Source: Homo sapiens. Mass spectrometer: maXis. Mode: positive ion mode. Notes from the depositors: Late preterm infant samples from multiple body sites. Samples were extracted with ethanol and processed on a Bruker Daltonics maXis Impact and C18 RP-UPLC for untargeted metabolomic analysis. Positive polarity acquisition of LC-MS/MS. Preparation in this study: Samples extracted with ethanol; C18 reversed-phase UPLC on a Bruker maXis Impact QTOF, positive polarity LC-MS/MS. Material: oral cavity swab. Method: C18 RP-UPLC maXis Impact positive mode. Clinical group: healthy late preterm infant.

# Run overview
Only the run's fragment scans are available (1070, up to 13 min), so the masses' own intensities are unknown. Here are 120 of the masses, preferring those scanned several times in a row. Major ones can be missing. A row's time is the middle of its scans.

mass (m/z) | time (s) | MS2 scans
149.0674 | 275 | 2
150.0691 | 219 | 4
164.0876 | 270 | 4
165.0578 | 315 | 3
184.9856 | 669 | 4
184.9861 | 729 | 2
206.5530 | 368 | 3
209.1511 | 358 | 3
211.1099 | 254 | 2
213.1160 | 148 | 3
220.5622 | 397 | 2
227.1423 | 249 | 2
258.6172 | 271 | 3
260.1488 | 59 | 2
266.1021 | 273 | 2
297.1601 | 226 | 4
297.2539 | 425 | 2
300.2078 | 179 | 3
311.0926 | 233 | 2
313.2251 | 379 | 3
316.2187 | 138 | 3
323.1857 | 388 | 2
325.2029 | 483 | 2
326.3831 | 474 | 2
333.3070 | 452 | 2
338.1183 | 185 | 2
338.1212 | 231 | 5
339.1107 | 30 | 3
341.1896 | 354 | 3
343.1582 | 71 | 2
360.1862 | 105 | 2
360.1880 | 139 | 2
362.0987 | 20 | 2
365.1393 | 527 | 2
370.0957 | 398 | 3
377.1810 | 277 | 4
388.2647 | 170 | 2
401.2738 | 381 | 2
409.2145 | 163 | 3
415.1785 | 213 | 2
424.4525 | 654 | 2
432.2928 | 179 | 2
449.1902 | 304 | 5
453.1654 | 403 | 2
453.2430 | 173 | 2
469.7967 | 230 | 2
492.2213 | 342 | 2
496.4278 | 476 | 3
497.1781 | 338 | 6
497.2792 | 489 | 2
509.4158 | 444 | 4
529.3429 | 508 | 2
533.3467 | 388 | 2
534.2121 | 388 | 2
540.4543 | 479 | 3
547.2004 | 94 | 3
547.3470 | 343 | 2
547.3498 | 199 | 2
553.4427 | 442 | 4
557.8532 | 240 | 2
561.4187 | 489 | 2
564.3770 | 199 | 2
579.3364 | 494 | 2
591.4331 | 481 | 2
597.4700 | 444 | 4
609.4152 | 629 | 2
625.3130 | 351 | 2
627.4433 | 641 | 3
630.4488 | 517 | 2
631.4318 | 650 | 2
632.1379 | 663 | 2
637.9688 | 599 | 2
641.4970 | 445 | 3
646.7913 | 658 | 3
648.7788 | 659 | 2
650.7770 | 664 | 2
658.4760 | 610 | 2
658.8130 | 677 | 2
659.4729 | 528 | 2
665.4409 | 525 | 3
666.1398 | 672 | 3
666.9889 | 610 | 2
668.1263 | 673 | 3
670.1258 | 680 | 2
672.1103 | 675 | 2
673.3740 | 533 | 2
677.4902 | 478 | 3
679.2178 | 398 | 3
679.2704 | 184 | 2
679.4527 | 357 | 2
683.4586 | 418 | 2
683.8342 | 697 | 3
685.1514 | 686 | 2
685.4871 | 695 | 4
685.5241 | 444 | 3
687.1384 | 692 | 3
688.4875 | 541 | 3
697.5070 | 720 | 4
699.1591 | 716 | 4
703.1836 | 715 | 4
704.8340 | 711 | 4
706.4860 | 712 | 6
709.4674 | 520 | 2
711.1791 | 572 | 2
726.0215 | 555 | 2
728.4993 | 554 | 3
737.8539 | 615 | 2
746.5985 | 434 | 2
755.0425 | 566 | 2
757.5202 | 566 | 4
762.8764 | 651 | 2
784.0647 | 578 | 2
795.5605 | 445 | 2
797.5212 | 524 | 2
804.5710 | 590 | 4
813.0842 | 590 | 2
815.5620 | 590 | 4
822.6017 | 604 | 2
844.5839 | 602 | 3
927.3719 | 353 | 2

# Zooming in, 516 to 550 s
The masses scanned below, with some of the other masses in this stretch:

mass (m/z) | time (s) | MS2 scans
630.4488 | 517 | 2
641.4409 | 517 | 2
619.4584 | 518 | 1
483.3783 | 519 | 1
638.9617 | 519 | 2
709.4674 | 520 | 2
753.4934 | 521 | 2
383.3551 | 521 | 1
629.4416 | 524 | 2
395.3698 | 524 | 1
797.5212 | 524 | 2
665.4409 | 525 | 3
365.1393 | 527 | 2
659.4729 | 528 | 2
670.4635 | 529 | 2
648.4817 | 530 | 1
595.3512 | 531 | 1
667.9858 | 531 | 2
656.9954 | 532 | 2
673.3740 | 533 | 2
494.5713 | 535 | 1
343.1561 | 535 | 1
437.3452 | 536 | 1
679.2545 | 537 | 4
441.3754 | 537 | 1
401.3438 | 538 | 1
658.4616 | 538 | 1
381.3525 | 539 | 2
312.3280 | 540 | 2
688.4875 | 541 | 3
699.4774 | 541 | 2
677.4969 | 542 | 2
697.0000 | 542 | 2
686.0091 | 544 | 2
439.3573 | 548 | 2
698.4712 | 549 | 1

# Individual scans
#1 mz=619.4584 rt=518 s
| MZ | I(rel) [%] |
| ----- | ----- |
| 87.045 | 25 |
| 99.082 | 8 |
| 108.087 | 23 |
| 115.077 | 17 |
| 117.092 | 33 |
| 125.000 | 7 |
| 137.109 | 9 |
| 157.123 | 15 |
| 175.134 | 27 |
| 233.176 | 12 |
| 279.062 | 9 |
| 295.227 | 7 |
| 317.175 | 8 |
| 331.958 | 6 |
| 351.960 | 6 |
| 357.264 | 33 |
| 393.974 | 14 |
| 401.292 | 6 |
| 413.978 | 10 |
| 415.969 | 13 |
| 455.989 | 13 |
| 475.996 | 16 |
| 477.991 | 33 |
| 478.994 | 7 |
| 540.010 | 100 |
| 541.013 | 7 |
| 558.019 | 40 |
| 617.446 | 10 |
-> Low-mass fragments fit 137.109 C8H13N2+, 99.082 C6H11O+, 87.045 C4H7O2+.

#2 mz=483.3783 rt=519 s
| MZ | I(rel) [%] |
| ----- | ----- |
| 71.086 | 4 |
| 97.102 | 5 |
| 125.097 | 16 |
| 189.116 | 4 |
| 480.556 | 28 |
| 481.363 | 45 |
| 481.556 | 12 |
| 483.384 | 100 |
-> Ion formula probably C30H52NaO3+. This scan alone may not settle the call.

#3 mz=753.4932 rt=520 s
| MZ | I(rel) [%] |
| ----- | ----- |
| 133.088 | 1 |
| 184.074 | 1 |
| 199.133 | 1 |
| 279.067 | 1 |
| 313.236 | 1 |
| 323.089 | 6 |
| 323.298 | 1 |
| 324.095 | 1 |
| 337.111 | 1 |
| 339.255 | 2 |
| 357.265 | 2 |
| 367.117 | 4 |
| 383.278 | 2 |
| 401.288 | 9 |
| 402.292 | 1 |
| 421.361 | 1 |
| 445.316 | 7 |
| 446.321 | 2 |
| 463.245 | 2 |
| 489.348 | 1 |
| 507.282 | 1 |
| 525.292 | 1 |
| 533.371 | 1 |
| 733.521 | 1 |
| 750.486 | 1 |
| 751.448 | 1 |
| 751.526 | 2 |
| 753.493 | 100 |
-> Ranked ion formulas (unconfirmed): C45H69O9+ 0.18.

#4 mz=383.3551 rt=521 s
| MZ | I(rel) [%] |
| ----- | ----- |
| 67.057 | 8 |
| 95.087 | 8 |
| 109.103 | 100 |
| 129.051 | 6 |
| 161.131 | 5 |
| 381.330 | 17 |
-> Likely formula C24H46O3 ([M+H]+, ion C24H47O3+). (p = 0.80)

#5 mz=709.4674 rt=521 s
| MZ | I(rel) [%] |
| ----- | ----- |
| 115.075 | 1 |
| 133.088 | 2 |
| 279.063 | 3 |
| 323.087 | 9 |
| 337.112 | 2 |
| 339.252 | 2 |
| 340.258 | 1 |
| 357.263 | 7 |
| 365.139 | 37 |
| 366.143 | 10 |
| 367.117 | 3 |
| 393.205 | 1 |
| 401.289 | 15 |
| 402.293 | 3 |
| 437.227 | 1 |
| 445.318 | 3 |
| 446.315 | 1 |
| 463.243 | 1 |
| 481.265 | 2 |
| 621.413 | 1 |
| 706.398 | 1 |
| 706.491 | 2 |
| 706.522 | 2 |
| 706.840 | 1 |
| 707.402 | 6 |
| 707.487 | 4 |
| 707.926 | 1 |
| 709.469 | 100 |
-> Ranked ion formulas (unconfirmed): C43H65O8+ 0.18.

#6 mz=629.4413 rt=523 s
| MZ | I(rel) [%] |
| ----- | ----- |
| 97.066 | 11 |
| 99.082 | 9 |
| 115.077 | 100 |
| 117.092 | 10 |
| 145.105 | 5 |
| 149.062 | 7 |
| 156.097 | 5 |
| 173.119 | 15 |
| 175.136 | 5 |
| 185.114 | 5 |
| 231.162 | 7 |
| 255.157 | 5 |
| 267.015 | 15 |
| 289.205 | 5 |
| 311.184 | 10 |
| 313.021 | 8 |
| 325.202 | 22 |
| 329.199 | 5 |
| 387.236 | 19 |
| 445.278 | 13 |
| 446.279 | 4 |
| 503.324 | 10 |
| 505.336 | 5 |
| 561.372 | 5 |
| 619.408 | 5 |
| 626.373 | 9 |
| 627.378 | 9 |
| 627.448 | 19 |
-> Ion formula probably C36H62NaO7+. This scan alone may not settle the call. (p = 0.70)

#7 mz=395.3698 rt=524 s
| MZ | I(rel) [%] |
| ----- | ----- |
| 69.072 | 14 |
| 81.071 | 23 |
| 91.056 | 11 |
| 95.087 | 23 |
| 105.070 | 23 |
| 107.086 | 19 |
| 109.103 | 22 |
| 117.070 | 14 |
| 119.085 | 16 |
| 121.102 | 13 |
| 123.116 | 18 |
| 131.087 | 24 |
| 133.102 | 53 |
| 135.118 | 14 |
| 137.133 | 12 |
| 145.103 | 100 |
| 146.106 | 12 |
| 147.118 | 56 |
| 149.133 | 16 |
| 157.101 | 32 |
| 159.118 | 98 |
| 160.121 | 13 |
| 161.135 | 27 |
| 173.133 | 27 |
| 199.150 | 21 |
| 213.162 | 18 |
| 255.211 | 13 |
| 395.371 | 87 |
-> Likely formula C29H50O2 ([M+H-2H2O]+, ion C29H47+). (p = 0.90) Likely class: Steroids and steroid derivatives.

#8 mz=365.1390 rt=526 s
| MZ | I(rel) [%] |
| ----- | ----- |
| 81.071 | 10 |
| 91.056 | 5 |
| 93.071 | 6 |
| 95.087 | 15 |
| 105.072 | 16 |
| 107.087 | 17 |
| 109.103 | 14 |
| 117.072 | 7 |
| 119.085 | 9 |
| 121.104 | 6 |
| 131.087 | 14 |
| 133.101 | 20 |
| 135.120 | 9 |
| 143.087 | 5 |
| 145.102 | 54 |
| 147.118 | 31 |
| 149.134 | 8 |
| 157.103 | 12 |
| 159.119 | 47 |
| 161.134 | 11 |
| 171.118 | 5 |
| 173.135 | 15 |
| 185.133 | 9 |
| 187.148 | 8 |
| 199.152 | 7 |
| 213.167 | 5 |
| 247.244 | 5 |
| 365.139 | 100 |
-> Ion formula probably C22H21O5+. (p = 0.64)

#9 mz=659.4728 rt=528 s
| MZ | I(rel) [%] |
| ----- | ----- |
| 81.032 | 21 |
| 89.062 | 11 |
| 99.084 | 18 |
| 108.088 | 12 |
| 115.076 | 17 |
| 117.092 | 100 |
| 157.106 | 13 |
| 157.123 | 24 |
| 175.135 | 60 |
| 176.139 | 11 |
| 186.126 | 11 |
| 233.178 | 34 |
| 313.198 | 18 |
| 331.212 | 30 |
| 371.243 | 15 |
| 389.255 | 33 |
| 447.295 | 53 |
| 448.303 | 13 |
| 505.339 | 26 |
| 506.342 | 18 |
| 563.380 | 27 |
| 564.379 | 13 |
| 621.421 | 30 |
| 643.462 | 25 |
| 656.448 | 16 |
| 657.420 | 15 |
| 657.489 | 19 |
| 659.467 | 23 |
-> Ranked ion formulas (unconfirmed): C36H67O10+ 0.12.

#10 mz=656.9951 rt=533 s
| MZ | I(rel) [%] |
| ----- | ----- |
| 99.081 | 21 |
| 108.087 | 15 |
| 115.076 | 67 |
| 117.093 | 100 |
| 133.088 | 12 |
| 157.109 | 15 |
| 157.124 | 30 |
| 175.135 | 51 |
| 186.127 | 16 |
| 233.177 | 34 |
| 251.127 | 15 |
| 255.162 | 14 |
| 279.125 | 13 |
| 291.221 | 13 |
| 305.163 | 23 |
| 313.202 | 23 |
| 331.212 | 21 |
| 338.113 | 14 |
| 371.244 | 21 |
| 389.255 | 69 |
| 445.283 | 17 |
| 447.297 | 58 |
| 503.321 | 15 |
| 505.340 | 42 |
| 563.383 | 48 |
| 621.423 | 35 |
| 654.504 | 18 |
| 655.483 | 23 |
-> Low-mass fragments fit 157.124 C9H17O2+, 117.093 C6H13O2+.

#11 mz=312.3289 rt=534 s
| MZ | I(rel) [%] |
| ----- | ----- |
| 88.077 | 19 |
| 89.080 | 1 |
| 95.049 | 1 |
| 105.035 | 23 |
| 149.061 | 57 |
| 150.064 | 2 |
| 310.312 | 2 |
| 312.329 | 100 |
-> Composition C20H42NO+; not identified further. This scan alone may not settle the call.

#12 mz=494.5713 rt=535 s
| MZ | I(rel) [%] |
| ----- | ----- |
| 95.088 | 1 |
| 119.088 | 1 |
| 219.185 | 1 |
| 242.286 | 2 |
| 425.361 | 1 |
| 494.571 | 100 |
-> Ion formula probably C34H72N+. This scan alone may not settle the call.

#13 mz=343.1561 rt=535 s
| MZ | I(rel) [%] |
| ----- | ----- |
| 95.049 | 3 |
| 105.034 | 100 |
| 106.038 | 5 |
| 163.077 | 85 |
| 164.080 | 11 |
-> [M+H]+ of C20H22O5; best candidate, uncertain: Di(propylene glycol) dibenzoate, CC(COCC(C)OC(=O)c1ccccc1)OC(=O)c1ccccc1. (p = 0.61). Likely class: Benzene and substituted derivatives.
Structure candidates for C20H22O5 [M+H]+, most likely first: Di(propylene glycol) dibenzoate, CC(COCC(C)OC(=O)c1ccccc1)OC(=O)c1ccccc1 61%; 2-(2-benzoyloxypropoxy)propyl benzoate, CC(COC(=O)c1ccccc1)OCC(C)OC(=O)c1ccccc1 11%; 3-(3-benzoyloxypropoxy)propyl benzoate, O=C(OCCCOCCCOC(=O)c1ccccc1)c1ccccc1 10%; 2-(1-benzoyloxypropan-2-yloxy)propyl benzoate, CC(COC(=O)c1ccccc1)OC(C)COC(=O)c1ccccc1 9%; none of these 9%

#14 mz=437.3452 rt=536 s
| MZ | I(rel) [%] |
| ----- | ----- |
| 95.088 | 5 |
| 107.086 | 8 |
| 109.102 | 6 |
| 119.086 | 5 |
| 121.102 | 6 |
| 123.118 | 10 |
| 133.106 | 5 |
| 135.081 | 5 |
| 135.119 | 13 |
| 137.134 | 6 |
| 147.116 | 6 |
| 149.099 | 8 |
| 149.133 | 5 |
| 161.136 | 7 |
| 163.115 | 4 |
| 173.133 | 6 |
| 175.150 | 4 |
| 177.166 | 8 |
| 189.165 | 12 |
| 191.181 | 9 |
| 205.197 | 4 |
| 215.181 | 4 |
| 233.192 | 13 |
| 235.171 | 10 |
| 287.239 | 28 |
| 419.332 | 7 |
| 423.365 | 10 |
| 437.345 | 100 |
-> Precursor loses H2O to 419.332. Composition C30H45O2+; not identified further. This scan alone may not settle the call. (p = 0.96).
Structure candidates for C30H44O2 [M+H]+, most likely first: CC1CCC2(C)CCC3(C)C(=CC(=O)C4C5(C)C=CC(=O)C(C)(C)C5CCC43C)C2C1C (in silico) 10%; CC1(C)CCC2(C)CCC3(C)C(=CC(=O)C4C5(C)C=CC(=O)C(C)(C)C5CCC43C)C2C1 (in silico) 9%; none of these 81%

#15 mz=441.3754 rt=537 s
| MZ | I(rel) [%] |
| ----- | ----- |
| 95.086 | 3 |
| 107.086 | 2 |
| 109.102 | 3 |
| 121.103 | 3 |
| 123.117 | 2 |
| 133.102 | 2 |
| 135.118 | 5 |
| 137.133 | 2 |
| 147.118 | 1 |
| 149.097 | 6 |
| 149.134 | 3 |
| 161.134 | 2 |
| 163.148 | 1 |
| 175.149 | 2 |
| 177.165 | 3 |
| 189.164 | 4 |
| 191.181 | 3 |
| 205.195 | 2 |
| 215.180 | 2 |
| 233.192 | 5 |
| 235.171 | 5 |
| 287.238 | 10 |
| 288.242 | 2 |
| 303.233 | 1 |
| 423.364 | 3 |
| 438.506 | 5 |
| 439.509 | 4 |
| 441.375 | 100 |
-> Tentative: 11-oxo-alpha-amyrin (C30H48O2, [M+H]+), CC1CCC2(C)CCC3(C)C(=CC(=O)C4C5(C)CCC(O)C(C)(C)C5CCC43C)C2C1C, or a close isomer. Class: Lipids and lipid-like molecules / Prenol lipids.

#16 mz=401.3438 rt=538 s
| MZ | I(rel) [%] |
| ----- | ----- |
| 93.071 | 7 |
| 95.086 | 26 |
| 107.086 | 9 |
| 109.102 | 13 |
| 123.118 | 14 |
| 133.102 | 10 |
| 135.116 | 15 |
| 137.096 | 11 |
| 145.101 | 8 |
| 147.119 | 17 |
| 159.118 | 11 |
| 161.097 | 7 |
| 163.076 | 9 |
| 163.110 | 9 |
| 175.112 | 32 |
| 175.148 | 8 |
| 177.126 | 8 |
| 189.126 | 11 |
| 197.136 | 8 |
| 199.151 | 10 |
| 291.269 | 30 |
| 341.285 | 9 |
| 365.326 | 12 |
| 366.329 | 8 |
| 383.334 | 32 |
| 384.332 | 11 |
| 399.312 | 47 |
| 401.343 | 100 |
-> Precursor loses H2O to 383.334. Composition C27H45O2+; not identified further. This scan alone may not settle the call. (p = 0.98)

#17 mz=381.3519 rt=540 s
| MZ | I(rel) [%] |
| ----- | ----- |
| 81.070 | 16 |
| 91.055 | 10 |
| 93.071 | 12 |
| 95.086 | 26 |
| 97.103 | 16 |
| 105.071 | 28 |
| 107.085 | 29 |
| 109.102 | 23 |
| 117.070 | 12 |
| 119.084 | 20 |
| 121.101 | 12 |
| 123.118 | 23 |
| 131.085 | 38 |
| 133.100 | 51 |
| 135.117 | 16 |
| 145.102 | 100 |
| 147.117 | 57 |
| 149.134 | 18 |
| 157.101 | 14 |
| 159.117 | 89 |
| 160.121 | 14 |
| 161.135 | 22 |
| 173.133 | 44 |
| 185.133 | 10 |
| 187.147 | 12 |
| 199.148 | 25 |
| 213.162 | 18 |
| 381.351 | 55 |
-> Composition C28H45+; not identified further. (p = 0.97) Likely class: Steroids and steroid derivatives.

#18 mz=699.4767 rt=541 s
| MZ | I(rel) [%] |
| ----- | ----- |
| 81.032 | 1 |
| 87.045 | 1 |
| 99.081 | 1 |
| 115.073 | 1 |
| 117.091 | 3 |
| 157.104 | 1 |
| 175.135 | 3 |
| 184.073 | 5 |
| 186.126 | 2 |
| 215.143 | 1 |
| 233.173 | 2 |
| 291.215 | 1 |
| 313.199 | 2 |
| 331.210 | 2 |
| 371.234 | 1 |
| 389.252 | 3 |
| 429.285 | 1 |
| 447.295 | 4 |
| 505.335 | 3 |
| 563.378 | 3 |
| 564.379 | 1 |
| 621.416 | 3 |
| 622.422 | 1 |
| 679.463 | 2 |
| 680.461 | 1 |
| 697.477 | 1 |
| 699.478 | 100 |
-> A weak lead: PC 30:4, C38H68NO8P, [M+H]+. The selected precursor is its M+1 isotope peak. (p = 0.51)

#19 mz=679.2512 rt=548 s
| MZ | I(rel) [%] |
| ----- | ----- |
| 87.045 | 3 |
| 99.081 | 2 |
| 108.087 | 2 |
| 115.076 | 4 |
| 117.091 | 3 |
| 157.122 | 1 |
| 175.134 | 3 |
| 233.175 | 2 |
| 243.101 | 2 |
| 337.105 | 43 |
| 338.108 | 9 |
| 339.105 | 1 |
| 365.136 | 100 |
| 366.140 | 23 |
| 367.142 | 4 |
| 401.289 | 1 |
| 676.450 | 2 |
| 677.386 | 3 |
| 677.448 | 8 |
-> Ranked ion formulas (unconfirmed): C40H39O10+ 0.17.

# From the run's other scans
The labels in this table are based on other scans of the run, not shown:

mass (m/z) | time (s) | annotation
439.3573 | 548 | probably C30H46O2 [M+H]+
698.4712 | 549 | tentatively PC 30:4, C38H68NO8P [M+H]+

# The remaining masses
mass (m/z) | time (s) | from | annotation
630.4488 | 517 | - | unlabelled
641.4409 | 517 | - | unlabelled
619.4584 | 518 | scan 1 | unlabelled
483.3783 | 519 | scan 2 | tentatively C30H52NaO3+
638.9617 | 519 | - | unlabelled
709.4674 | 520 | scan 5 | unlabelled
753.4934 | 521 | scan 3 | unlabelled
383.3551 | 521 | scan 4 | probably C24H46O3 [M+H]+
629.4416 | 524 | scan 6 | tentatively C36H62NaO7+
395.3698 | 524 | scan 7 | probably C29H50O2 [M+H-2H2O]+
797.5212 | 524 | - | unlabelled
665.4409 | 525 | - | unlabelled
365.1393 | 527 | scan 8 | tentatively C22H21O5+
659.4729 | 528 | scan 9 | unlabelled
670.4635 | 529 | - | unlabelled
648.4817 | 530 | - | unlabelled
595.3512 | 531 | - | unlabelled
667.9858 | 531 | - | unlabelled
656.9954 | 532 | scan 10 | unlabelled
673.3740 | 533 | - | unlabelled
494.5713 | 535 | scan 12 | tentatively C34H72N+
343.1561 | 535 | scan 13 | tentatively Di(propylene glycol) dibenzoate, C20H22O5 [M+H]+, usually a lab contaminant
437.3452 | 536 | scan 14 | probably C30H45O2+
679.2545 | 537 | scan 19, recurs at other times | unlabelled (perhaps background, or a peak's tail)
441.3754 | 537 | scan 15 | tentatively 11-oxo-alpha-amyrin or an isomer, C30H48O2 [M+H]+
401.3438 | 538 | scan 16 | probably C27H45O2+
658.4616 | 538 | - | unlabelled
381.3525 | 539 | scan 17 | C28H45+
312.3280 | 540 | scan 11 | probably C20H42NO+
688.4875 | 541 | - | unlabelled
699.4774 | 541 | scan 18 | perhaps an isotope peak of C38H69NO8P+
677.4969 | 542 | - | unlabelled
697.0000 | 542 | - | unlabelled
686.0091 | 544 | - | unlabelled